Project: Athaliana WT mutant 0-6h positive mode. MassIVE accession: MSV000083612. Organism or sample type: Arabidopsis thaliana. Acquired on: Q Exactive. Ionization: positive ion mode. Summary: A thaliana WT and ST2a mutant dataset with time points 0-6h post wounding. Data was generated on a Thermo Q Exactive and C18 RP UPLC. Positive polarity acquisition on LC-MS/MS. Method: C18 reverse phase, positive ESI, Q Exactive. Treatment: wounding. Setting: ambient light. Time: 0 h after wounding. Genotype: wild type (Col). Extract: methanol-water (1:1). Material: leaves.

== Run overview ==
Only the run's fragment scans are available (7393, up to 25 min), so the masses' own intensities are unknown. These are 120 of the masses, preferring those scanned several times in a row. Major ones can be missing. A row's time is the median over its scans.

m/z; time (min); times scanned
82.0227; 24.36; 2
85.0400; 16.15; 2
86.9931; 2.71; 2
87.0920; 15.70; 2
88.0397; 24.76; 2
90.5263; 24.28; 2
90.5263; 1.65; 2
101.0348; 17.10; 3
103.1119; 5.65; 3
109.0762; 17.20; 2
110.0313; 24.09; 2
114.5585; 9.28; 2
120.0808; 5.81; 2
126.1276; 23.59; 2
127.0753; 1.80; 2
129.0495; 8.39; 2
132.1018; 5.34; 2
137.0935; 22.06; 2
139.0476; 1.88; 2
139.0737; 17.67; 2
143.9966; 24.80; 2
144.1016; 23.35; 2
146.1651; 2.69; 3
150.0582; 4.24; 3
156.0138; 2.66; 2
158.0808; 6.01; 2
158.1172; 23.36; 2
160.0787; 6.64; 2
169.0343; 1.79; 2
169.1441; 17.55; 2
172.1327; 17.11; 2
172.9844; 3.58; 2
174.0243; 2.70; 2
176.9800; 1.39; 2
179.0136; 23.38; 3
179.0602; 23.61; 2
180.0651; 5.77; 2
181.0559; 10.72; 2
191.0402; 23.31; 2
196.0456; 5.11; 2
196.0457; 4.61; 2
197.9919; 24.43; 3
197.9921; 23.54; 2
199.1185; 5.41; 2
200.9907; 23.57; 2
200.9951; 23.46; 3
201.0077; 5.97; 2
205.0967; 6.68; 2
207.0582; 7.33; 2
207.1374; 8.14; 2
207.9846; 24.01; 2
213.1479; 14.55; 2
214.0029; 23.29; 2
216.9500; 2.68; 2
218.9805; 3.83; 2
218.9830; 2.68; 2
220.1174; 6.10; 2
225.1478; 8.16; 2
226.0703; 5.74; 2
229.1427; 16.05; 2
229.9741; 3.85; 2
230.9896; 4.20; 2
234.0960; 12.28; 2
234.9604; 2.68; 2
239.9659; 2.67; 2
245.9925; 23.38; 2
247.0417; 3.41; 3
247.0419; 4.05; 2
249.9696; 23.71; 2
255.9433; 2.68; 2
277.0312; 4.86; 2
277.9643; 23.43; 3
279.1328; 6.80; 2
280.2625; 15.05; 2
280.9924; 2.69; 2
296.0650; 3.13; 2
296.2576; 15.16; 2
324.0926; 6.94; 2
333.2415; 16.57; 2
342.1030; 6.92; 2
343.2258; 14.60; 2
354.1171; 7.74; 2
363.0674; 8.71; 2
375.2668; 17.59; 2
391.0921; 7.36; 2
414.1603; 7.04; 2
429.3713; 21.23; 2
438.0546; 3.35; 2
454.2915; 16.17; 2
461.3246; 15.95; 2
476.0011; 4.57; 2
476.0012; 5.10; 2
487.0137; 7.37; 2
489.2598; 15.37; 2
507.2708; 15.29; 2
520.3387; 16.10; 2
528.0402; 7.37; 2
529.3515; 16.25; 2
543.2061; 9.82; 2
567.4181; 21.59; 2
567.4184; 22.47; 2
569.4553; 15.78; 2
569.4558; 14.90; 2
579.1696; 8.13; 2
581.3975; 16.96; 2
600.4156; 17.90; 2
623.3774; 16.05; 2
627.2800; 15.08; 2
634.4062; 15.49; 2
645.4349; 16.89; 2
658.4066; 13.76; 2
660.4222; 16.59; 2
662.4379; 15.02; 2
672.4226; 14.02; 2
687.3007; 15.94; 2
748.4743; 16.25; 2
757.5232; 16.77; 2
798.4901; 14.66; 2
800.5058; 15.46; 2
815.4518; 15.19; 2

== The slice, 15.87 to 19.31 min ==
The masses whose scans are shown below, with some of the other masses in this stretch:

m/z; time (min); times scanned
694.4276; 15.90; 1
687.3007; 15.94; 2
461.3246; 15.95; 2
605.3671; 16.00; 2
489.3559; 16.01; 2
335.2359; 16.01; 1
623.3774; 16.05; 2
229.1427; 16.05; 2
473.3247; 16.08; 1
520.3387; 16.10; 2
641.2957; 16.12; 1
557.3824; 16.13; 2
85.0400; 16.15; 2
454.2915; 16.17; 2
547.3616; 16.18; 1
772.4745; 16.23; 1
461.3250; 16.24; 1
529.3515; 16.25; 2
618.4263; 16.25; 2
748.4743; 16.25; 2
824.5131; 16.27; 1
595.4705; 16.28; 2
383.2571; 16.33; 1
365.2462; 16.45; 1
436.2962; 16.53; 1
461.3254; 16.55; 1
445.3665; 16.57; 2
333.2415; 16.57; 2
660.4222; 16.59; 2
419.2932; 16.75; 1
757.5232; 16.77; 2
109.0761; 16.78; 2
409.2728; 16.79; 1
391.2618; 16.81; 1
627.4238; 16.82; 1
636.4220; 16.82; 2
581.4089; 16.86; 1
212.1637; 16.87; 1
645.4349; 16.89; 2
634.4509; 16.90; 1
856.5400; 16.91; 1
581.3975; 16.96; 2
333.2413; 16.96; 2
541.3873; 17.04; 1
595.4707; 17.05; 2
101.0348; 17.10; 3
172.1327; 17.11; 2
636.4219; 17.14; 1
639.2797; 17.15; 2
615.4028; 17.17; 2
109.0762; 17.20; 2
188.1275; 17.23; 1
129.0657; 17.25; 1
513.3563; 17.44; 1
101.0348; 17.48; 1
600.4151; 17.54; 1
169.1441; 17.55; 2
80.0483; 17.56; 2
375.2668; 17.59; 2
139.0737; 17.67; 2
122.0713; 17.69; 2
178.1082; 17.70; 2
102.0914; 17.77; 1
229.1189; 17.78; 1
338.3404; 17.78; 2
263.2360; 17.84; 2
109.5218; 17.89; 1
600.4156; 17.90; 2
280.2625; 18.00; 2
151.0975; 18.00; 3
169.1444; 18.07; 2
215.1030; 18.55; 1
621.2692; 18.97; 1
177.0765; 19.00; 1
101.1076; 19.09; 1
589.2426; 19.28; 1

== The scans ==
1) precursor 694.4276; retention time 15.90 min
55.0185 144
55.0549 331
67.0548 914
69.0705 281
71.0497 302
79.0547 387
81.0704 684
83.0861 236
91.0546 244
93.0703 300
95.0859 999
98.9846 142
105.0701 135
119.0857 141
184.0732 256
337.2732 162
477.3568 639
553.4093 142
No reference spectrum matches. Ranked ion formulas (unconfirmed): C39H61NNaO8+, score 0.08. Fragments with one fitting formula: 119.0857 C9H11+, 105.0701 C8H9+, 95.0859 C7H11+, 93.0703 C7H9+, 91.0546 C7H7+, 83.0861 C6H11+, 81.0704 C6H9+, 79.0547 C6H7+, 71.0497 C4H7O+, 69.0705 C5H9+, 67.0548 C5H7+, 55.0549 C4H7+, 55.0185 C3H3O+. Commonly read as 91.0546 (benzyl or tropylium), though other structures fit.

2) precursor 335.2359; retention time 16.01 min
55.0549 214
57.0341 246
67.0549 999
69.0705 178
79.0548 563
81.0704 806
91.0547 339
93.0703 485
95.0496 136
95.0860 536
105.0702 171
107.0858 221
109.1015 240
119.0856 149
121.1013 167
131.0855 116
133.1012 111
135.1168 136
Precursor ion composition C24H31O+; no structure assigned.
Fragment ions:
- 55.0549 C4H7+
- 57.0341 C3H5O+
- 67.0549 C5H7+
- 69.0705 C5H9+
- 79.0548 C6H7+
- 81.0704 C6H9+
- 91.0547 C7H7+
- 93.0703 C7H9+
- 95.0496 C6H7O+
- 95.0860 C7H11+
- 105.0702 C8H9+
- 107.0858 C8H11+
- 109.1015 C8H13+
- 119.0856 C9H11+
- 121.1013 C9H13+
- 131.0855 C10H11+
- 133.1012 C10H13+
- 135.1168 C10H15+

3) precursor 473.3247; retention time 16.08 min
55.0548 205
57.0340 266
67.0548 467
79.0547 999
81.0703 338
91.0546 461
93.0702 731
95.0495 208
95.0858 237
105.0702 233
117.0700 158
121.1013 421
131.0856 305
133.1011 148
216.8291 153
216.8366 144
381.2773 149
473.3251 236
Composition C29H45O5+; not identified further.
Fragment ions:
- 55.0548 C4H7+
- 57.0340 C3H5O+
- 67.0548 C5H7+
- 79.0547 C6H7+
- 81.0703 C6H9+
- 91.0546 C7H7+
- 93.0702 C7H9+
- 95.0495 C6H7O+
- 95.0858 C7H11+
- 105.0702 C8H9+
- 117.0700 C9H9+
- 121.1013 C9H13+
- 131.0856 C10H11+
- 133.1011 C10H13+
- 473.3251 C29H45O5+ precursor

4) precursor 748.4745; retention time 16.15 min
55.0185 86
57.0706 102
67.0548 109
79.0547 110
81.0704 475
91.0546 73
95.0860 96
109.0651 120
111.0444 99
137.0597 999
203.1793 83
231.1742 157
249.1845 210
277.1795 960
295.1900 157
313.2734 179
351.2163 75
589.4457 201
Ion formula probably C38H71NO11P+.
Fragment ions:
- 55.0185 C3H3O+
- 57.0706 C4H9+
- 67.0548 C5H7+
- 79.0547 C6H7+
- 81.0704 C6H9+
- 91.0546 C7H7+
- 95.0860 C7H11+
- 109.0651 C7H9O+
- 111.0444 C6H7O2+
- 137.0597 C8H9O2+
- 203.1793 C15H23+
- 231.1742 C16H23O+
- 277.1795 C17H25O3+
- 351.2163 C20H31O5+
- 589.4457 C36H61O6+

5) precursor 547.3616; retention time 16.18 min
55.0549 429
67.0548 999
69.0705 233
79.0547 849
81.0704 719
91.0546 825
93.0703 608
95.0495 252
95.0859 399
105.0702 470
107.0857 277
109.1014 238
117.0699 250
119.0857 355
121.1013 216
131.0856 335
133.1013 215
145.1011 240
Ion formula probably C32H51O7+. Another ion of the same compound would help confirm this.
Fragment ions:
- 55.0549 C4H7+
- 67.0548 C5H7+
- 69.0705 C5H9+
- 79.0547 C6H7+
- 81.0704 C6H9+
- 91.0546 C7H7+
- 93.0703 C7H9+
- 95.0495 C6H7O+
- 95.0859 C7H11+
- 105.0702 C8H9+
- 107.0857 C8H11+
- 109.1014 C8H13+
- 117.0699 C9H9+
- 119.0857 C9H11+
- 121.1013 C9H13+
- 131.0856 C10H11+
- 133.1013 C10H13+
- 145.1011 C11H13+

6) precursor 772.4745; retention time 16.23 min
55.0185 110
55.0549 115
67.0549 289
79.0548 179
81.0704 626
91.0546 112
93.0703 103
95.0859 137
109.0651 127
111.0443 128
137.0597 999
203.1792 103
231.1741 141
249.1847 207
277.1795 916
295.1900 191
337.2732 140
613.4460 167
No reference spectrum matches. No confident formula. Fragments with one fitting formula: 111.0443 C6H7O2+, 109.0651 C7H9O+, 95.0859 C7H11+, 93.0703 C7H9+, 91.0546 C7H7+, 81.0704 C6H9+, 79.0548 C6H7+, 67.0549 C5H7+, 55.0549 C4H7+, 55.0185 C3H3O+.

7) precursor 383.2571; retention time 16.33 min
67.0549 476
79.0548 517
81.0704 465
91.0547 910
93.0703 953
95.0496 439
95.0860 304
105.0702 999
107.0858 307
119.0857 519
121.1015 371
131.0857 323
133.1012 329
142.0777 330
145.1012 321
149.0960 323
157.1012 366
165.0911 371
Ion C25H35O3+, likely [M+H]+ of C25H34O3; structure open. Class: Prenol lipids.
Fragment ions:
- 67.0549 C5H7+
- 79.0548 C6H7+
- 81.0704 C6H9+
- 91.0547 C7H7+
- 93.0703 C7H9+
- 95.0496 C6H7O+
- 95.0860 C7H11+
- 105.0702 C8H9+
- 107.0858 C8H11+
- 119.0857 C9H11+
- 121.1015 C9H13+
- 131.0857 C10H11+
- 133.1012 C10H13+
- 142.0777 C11H10+•
- 145.1012 C11H13+
- 149.0960 C10H13O+
- 157.1012 C12H13+
- 165.0911 C10H13O2+
Candidates for C25H34O3 [M+H]+, with the chance of each:
- 5,6-epoxy-3-hydroxy-5,6-dihydro-12'-apo-beta-caroten-12'-al, CC(C=O)=CC=CC=C(C)C=CC=C(C)C=CC12OC1(C)CC(O)CC2(C)C (13%)
- CC(C=O)=CC=CC=C(C)C=CC=C(C)C=C=C1C(C)(C)CC(O)CC1(C)O (4%)
- CC(C=CC=C(C)C=CC1=C(C)C(=O)C(O)CC1(C)C)=CC=CC=C(C)CO (in silico) (3%)
- other (80%)

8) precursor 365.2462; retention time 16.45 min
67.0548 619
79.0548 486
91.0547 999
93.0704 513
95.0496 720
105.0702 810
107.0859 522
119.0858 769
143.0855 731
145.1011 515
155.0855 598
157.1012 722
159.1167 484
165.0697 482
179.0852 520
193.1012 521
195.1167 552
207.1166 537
Composition C25H33O2+; not identified further.
Fragment ions:
- 67.0548 C5H7+
- 79.0548 C6H7+
- 91.0547 C7H7+
- 93.0704 C7H9+
- 95.0496 C6H7O+
- 105.0702 C8H9+
- 107.0859 C8H11+
- 119.0858 C9H11+
- 143.0855 C11H11+
- 145.1011 C11H13+
- 155.0855 C12H11+
- 157.1012 C12H13+
- 159.1167 C12H15+
- 165.0697 C13H9+
- 179.0852 C14H11+
- 193.1012 C15H13+
- 195.1167 C15H15+
- 207.1166 C16H15+

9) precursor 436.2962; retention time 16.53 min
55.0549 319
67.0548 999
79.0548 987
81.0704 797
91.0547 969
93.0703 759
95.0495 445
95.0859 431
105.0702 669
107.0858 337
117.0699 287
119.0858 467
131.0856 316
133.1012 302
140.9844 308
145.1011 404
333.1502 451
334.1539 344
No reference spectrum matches. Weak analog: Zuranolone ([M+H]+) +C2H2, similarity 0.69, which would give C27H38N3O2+. Ranked ion formulas (unconfirmed): C25H43NO3P+, score 0.11. Fragments with one fitting formula: 145.1011 C11H13+, 133.1012 C10H13+, 131.0856 C10H11+, 119.0858 C9H11+, 117.0699 C9H9+, 107.0858 C8H11+, 105.0702 C8H9+, 95.0859 C7H11+, 95.0495 C6H7O+, 93.0703 C7H9+, 91.0547 C7H7+, 81.0704 C6H9+, 79.0548 C6H7+, 67.0548 C5H7+, 55.0549 C4H7+. Commonly read as 91.0547 (benzyl or tropylium), though other structures fit.

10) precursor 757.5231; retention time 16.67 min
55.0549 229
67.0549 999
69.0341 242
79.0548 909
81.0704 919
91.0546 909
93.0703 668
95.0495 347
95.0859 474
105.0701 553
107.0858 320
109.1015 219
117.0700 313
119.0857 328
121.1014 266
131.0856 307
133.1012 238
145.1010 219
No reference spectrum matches. Ranked ion formulas (unconfirmed): C45H73O9+, score 0.73. Top candidate: [M+H]+ of C45H72O9. Assuming C45H73O9+: assigned ions: 145.1010 C11H13+, 133.1012 C10H13+, 131.0856 C10H11+, 121.1014 C9H13+, 119.0857 C9H11+, 117.0700 C9H9+, 109.1015 C8H13+, 107.0858 C8H11+, 105.0701 C8H9+, 95.0859 C7H11+, 95.0495 C6H7O+, 93.0703 C7H9+, 91.0546 C7H7+, 81.0704 C6H9+, 79.0548 C6H7+, 69.0341 C4H5O+, 67.0549 C5H7+, 55.0549 C4H7+.

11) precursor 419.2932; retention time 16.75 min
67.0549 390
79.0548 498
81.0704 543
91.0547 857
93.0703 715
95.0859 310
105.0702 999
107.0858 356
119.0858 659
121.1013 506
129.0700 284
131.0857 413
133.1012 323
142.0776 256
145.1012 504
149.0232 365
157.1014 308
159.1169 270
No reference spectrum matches. Ranked ion formulas (unconfirmed): C29H39O2+, score 0.86. Assuming C29H39O2+: fragments: 159.1169 C12H15+, 157.1014 C12H13+, 145.1012 C11H13+, 133.1012 C10H13+, 131.0857 C10H11+, 129.0700 C10H9+, 121.1013 C9H13+, 119.0858 C9H11+, 107.0858 C8H11+, 105.0702 C8H9+, 95.0859 C7H11+, 93.0703 C7H9+, 91.0547 C7H7+, 81.0704 C6H9+, 79.0548 C6H7+, 67.0549 C5H7+.

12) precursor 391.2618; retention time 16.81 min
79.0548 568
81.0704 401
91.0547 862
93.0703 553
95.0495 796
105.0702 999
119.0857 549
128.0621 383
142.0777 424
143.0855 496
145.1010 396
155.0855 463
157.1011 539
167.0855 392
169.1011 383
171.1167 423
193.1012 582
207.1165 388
Composition C27H35O2+; not identified further. Another ion of the same compound would help confirm this.
Fragment ions:
- 79.0548 C6H7+
- 81.0704 C6H9+
- 91.0547 C7H7+
- 93.0703 C7H9+
- 95.0495 C6H7O+
- 105.0702 C8H9+
- 119.0857 C9H11+
- 128.0621 C10H8+•
- 142.0777 C11H10+•
- 143.0855 C11H11+
- 145.1010 C11H13+
- 155.0855 C12H11+
- 157.1011 C12H13+
- 167.0855 C13H11+
- 169.1011 C13H13+
- 171.1167 C13H15+
- 193.1012 C15H13+
- 207.1165 C16H15+

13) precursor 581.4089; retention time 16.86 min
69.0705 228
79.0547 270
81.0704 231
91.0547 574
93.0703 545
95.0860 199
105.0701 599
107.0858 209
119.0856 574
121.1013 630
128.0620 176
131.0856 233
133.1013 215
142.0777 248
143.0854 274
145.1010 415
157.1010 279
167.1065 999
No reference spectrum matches. Ranked ion formulas (unconfirmed): C39H53N2O2+, score 0.32. Fragments with one fitting formula: 157.1010 C12H13+, 145.1010 C11H13+, 143.0854 C11H11+, 133.1013 C10H13+, 131.0856 C10H11+, 121.1013 C9H13+, 119.0856 C9H11+, 107.0858 C8H11+, 105.0701 C8H9+, 95.0860 C7H11+, 93.0703 C7H9+, 91.0547 C7H7+, 81.0704 C6H9+, 79.0547 C6H7+, 69.0705 C5H9+. Commonly read as 91.0547 (benzyl or tropylium), though other structures fit.

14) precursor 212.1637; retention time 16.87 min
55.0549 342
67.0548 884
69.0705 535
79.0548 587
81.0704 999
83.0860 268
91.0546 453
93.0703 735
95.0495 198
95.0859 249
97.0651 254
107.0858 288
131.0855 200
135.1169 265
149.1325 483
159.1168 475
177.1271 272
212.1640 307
Ion C12H22NO2+, likely [M+H]+ of C12H21NO2; structure open.
Fragment ions:
- 55.0549 C4H7+
- 67.0548 C5H7+
- 69.0705 C5H9+
- 79.0548 C6H7+
- 81.0704 C6H9+
- 83.0860 C6H11+
- 91.0546 C7H7+
- 93.0703 C7H9+
- 95.0495 C6H7O+
- 95.0859 C7H11+
- 97.0651 C6H9O+
- 107.0858 C8H11+
- 131.0855 C10H11+
- 135.1169 C10H15+ (loss of C2H7NO2)
- 149.1325 C11H17+ (loss of CH5NO2)
- 159.1168 C12H15+ (loss of 2 H2O + NH3)
- 177.1271 C12H17O+ (loss of H2O + NH3)
- 212.1640 C12H22NO2+ precursor

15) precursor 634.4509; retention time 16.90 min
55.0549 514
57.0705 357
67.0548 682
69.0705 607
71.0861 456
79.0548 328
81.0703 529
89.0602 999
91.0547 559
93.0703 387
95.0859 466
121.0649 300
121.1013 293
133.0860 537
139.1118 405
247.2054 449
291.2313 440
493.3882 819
Likely Nonoxynol-9, CCCCCCCCCc1ccc(OCCOCCOCCOCCOCCOCCOCCOCCOCCO)cc1 or a close isomer (C33H60O10, [M+NH4]+).
Fragment ions:
- 55.0549 C4H7+
- 57.0705 C4H9+
- 67.0548 C5H7+
- 69.0705 C5H9+
- 71.0861 C5H11+
- 79.0548 C6H7+
- 81.0703 C6H9+
- 89.0602 C4H9O2+
- 91.0547 C7H7+
- 93.0703 C7H9+
- 95.0859 C7H11+
- 121.0649 C8H9O+
- 121.1013 C9H13+
- 133.0860 C6H13O3+
- 139.1118 C9H15O+
- 247.2054 C17H27O+
- 493.3882 C30H53O5+
Candidates for C33H60O10 [M+NH4]+, with the chance of each:
- Nonoxynol-9, CCCCCCCCCc1ccc(OCCOCCOCCOCCOCCOCCOCCOCCOCCO)cc1 (13%)
- other (87%)

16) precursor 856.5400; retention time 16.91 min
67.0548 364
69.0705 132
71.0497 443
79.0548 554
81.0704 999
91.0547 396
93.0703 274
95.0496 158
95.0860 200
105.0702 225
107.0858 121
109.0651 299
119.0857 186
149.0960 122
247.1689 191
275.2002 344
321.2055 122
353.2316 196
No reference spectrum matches. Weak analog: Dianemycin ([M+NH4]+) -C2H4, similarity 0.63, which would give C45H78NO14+. No confident formula. Fragments with one fitting formula: 119.0857 C9H11+, 109.0651 C7H9O+, 107.0858 C8H11+, 105.0702 C8H9+, 95.0860 C7H11+, 95.0496 C6H7O+, 93.0703 C7H9+, 91.0547 C7H7+, 81.0704 C6H9+, 79.0548 C6H7+, 71.0497 C4H7O+, 69.0705 C5H9+, 67.0548 C5H7+. Commonly read as 91.0547 (benzyl or tropylium), though other structures fit.

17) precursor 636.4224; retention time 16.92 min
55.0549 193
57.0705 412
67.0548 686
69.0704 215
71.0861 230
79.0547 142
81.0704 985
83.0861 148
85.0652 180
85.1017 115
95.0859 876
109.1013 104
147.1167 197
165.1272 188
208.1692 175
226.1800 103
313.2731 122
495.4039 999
Tentatively the lipid PE 27:1;O (C32H62NO9P, [M+H]+).
Fragment ions:
- 55.0549 C4H7+
- 57.0705 C4H9+
- 67.0548 C5H7+
- 69.0704 C5H9+
- 71.0861 C5H11+
- 79.0547 C6H7+
- 81.0704 C6H9+
- 83.0861 C6H11+
- 85.0652 C5H9O+
- 85.1017 C6H13+
- 95.0859 C7H11+
- 109.1013 C8H13+
- 147.1167 C11H15+
- 165.1272 C11H17O+
- 226.1800 C13H24NO2+
- 495.4039 C30H55O5+

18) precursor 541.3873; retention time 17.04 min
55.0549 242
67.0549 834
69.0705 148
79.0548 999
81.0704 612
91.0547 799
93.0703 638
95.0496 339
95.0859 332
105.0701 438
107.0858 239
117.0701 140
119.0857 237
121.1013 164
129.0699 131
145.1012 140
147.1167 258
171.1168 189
Composition C34H53O5+; not identified further.
Fragment ions:
- 55.0549 C4H7+
- 67.0549 C5H7+
- 69.0705 C5H9+
- 79.0548 C6H7+
- 81.0704 C6H9+
- 91.0547 C7H7+
- 93.0703 C7H9+
- 95.0496 C6H7O+
- 95.0859 C7H11+
- 105.0701 C8H9+
- 107.0858 C8H11+
- 117.0701 C9H9+
- 119.0857 C9H11+
- 121.1013 C9H13+
- 129.0699 C10H9+
- 145.1012 C11H13+
- 147.1167 C11H15+
- 171.1168 C13H15+

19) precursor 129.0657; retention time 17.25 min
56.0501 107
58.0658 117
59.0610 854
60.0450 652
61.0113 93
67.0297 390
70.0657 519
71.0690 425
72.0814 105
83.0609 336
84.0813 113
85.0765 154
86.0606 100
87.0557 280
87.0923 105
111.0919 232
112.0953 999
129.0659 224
Composition C5H9N2O2+; not identified further.
Fragment ions:
- 56.0501 C3H6N+ (loss of C2H3NO2)
- 58.0658 C3H8N+ (loss of C2HNO2)
- 59.0610 C2H7N2+ (loss of C3H2O2)
- 60.0450 C2H6NO+ (loss of C3H3NO)
- 67.0297 C3H3N2+ (loss of C2H6O2)
- 70.0657 C4H8N+ (loss of CHNO2)
- 83.0609 C4H7N2+ (loss of CH2O2)
- 85.0765 C4H9N2+ (loss of CO2)
- 86.0606 C4H8NO+ (loss of HNCO)
- 87.0557 C3H7N2O+ (loss of C2H2O)
- 129.0659 C5H9N2O2+ precursor

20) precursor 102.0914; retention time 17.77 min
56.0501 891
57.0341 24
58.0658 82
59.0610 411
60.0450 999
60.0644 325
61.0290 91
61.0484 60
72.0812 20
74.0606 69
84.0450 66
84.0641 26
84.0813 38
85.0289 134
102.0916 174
Composition C5H12NO+; not identified further.
Fragment ions:
- 56.0501 C3H6N+ (loss of C2H6O)
- 58.0658 C3H8N+ (loss of C2H4O)
- 60.0450 C2H6NO+ (loss of C3H6)
- 74.0606 C3H8NO+ (loss of C2H4)
- 102.0916 C5H12NO+ precursor

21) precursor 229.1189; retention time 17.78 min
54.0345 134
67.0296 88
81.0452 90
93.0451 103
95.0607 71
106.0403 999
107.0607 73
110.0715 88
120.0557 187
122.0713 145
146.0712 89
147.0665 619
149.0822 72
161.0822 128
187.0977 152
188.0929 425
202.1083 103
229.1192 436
Composition C11H13N6+; not identified further. Another ion of the same compound would help confirm this.
Fragment ions:
- 54.0345 C3H4N+
- 67.0296 C3H3N2+
- 81.0452 C4H5N2+
- 93.0451 C5H5N2+
- 95.0607 C5H7N2+
- 106.0403 C5H4N3+
- 107.0607 C6H7N2+
- 110.0715 C5H8N3+
- 120.0557 C6H6N3+
- 122.0713 C6H8N3+
- 146.0712 C8H8N3+ (loss of C3H5N3)
- 147.0665 C7H7N4+ (loss of C4H6N2)
- 149.0822 C7H9N4+ (loss of C4H4N2)
- 161.0822 C8H9N4+ (loss of C3H4N2)
- 187.0977 C10H11N4+ (loss of CH2N2)
- 188.0929 C9H10N5+ (loss of C2H3N)
- 229.1192 C11H13N6+ precursor

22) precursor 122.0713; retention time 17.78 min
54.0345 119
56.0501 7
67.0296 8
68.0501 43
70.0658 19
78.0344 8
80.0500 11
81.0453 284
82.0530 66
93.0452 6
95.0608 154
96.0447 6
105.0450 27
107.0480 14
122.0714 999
Composition C6H8N3+; not identified further.
Fragment ions:
- 54.0345 C3H4N+ (loss of C3H4N2)
- 68.0501 C4H6N+ (loss of C2H2N2)
- 81.0453 C4H5N2+ (loss of C2H3N)
- 95.0608 C5H7N2+ (loss of HCN)
- 105.0450 C6H5N2+ (loss of NH3)
- 122.0714 C6H8N3+ precursor

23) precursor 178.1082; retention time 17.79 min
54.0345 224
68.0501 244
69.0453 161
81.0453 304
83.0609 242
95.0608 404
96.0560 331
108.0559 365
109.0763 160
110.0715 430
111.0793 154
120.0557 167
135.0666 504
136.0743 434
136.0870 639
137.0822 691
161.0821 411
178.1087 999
Composition C8H12N5+; not identified further.
Fragment ions:
- 54.0345 C3H4N+
- 68.0501 C4H6N+
- 69.0453 C3H5N2+
- 81.0453 C4H5N2+ (loss of C4H7N3)
- 83.0609 C4H7N2+ (loss of C4H5N3)
- 95.0608 C5H7N2+ (loss of C3H5N3)
- 96.0560 C4H6N3+ (loss of C4H6N2)
- 108.0559 C5H6N3+ (loss of C3H6N2)
- 109.0763 C6H9N2+ (loss of C2H3N3)
- 110.0715 C5H8N3+ (loss of C3H4N2)
- 120.0557 C6H6N3+ (loss of C2H6N2)
- 135.0666 C6H7N4+ (loss of C2H5N)
- 136.0743 C6H8N4+•
- 136.0870 C7H10N3+ (loss of CH2N2)
- 137.0822 C6H9N4+ (loss of C2H3N)
- 161.0821 C8H9N4+ (loss of NH3)
- 178.1087 C8H12N5+ precursor

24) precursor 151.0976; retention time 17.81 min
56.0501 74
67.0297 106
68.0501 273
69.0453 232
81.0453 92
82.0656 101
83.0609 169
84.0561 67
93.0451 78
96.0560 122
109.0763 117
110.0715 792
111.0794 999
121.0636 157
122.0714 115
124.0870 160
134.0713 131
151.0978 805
Composition C7H11N4+; not identified further.
Fragment ions:
- 56.0501 C3H6N+ (loss of C4H5N3)
- 67.0297 C3H3N2+ (loss of C4H8N2)
- 68.0501 C4H6N+ (loss of C3H5N3)
- 69.0453 C3H5N2+ (loss of C4H6N2)
- 81.0453 C4H5N2+ (loss of C3H6N2)
- 82.0656 C5H8N+ (loss of C2H3N3)
- 83.0609 C4H7N2+ (loss of C3H4N2)
- 84.0561 C3H6N3+ (loss of C4H5N)
- 93.0451 C5H5N2+ (loss of C2H6N2)
- 96.0560 C4H6N3+ (loss of C3H5N)
- 109.0763 C6H9N2+ (loss of CH2N2)
- 110.0715 C5H8N3+ (loss of C2H3N)
- 121.0636 C6H7N3+•
- 122.0714 C6H8N3+ (loss of CH3N)
- 124.0870 C6H10N3+ (loss of HCN)
- 134.0713 C7H8N3+ (loss of NH3)
- 151.0978 C7H11N4+ precursor

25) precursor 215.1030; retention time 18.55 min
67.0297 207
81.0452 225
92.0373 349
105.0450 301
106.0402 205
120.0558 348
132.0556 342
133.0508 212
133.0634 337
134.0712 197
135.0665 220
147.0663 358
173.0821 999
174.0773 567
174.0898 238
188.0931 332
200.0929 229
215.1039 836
Ion formula probably C10H11N6+. Another ion of the same compound would help confirm this.
Fragment ions:
- 67.0297 C3H3N2+
- 81.0452 C4H5N2+
- 92.0373 C5H4N2+•
- 105.0450 C6H5N2+
- 106.0402 C5H4N3+
- 120.0558 C6H6N3+ (loss of C4H5N3)
- 132.0556 C7H6N3+ (loss of C3H5N3)
- 133.0508 C6H5N4+ (loss of C4H6N2)
- 133.0634 C7H7N3+•
- 134.0712 C7H8N3+ (loss of C3H3N3)
- 135.0665 C6H7N4+ (loss of C4H4N2)
- 147.0663 C7H7N4+ (loss of C3H4N2)
- 173.0821 C9H9N4+ (loss of CH2N2)
- 174.0773 C8H8N5+ (loss of C2H3N)
- 174.0898 C9H10N4+•
- 188.0931 C9H10N5+ (loss of HCN)
- 215.1039 C10H11N6+ precursor

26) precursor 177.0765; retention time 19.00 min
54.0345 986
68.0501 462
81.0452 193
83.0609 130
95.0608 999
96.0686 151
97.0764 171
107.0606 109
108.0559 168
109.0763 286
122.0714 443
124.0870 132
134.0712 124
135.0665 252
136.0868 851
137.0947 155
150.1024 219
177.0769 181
Composition C8H9N4O+; not identified further.
Fragment ions:
- 54.0345 C3H4N+
- 68.0501 C4H6N+
- 81.0452 C4H5N2+ (loss of C4H4N2O)
- 83.0609 C4H7N2+ (loss of C4H2N2O)
- 95.0608 C5H7N2+ (loss of C3H2N2O)
- 107.0606 C6H7N2+ (loss of C2H2N2O)
- 108.0559 C5H6N3+ (loss of C3H3NO)
- 109.0763 C6H9N2+ (loss of C2N2O)
- 122.0714 C6H8N3+ (loss of C2HNO)
- 134.0712 C7H8N3+ (loss of HNCO)
- 135.0665 C6H7N4+ (loss of C2H2O)
- 177.0769 C8H9N4O+ precursor

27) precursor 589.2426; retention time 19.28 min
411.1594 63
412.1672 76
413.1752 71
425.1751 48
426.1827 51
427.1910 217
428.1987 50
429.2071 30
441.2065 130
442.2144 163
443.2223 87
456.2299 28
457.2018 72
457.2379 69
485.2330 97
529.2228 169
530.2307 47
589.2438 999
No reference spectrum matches. Ranked ion formulas (unconfirmed): C34H37O9+, score 0.62. Assuming C34H37O9+: assigned product ions: 529.2228 C32H33O7+, 485.2330 C31H33O5+, 457.2379 C30H33O4+, 457.2018 C29H29O5+, 443.2223 C29H31O4+, 441.2065 C29H29O4+, 429.2071 C28H29O4+, 427.1910 C28H27O4+, 425.1751 C28H25O4+, 413.1752 C27H25O4+, 411.1594 C27H23O4+. Neutral losses: C2H4O2 to 529.2228, C5H8O4 to 457.2018, C6H10O5 to 427.1910.

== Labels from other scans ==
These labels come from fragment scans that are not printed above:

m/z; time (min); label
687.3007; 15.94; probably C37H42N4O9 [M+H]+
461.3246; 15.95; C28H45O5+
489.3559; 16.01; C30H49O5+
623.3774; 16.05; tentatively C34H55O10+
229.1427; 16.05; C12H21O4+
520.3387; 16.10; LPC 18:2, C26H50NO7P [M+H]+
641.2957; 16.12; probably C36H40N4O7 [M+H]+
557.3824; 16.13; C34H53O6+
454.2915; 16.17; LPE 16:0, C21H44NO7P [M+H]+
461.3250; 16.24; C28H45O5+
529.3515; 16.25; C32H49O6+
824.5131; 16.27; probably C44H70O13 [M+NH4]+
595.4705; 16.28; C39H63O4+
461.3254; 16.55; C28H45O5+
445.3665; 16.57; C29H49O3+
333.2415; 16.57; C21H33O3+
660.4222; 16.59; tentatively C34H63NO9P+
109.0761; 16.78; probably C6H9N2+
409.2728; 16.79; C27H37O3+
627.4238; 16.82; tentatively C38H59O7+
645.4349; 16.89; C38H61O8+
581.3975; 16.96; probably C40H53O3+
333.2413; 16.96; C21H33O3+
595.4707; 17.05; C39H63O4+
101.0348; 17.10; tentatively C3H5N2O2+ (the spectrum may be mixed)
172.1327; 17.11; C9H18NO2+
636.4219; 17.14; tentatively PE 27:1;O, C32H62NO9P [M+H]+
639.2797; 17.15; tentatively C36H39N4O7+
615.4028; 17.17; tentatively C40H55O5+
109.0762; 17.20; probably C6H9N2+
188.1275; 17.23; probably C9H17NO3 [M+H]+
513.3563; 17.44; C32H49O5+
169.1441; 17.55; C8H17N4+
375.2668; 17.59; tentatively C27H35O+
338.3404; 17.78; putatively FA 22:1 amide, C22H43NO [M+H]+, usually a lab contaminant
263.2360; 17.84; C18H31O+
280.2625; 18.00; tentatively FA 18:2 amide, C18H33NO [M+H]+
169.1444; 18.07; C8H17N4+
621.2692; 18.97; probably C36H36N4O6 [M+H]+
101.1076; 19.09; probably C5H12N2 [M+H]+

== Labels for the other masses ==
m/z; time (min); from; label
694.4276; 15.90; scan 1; no label
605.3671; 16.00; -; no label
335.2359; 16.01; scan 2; C24H31O+
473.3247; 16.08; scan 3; C29H45O5+
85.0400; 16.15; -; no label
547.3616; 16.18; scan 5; tentatively C32H51O7+
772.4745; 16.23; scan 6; no label
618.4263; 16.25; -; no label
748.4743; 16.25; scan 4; tentatively C38H71NO11P+
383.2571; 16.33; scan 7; probably C25H34O3 [M+H]+
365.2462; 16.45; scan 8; C25H33O2+
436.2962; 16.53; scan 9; no label
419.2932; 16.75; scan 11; no label
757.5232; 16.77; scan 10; no label
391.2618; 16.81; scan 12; probably C27H35O2+
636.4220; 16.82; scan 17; tentatively PE 27:1;O, C32H62NO9P [M+H]+
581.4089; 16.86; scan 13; no label
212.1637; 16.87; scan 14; probably C12H21NO2 [M+H]+
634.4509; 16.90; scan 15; likely Nonoxynol-9 or an isomer, C33H60O10 [M+NH4]+, usually a lab contaminant
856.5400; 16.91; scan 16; no label
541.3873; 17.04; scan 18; C34H53O5+
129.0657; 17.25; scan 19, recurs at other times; C5H9N2O2+ (perhaps background, or a peak's tail)
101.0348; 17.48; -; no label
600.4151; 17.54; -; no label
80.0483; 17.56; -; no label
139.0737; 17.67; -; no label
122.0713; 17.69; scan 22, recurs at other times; C6H8N3+ (perhaps background, or a peak's tail)
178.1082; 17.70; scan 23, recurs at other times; C8H12N5+ (perhaps background, or a peak's tail)
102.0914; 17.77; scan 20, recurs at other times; C5H12NO+ (perhaps background, or a peak's tail)
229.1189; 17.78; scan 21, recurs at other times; probably C11H13N6+ (perhaps background, or a peak's tail)
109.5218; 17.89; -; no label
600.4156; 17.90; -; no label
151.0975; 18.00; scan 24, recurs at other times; C7H11N4+ (perhaps background, or a peak's tail)
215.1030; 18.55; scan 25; tentatively C10H11N6+
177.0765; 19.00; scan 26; C8H9N4O+
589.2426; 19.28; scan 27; no label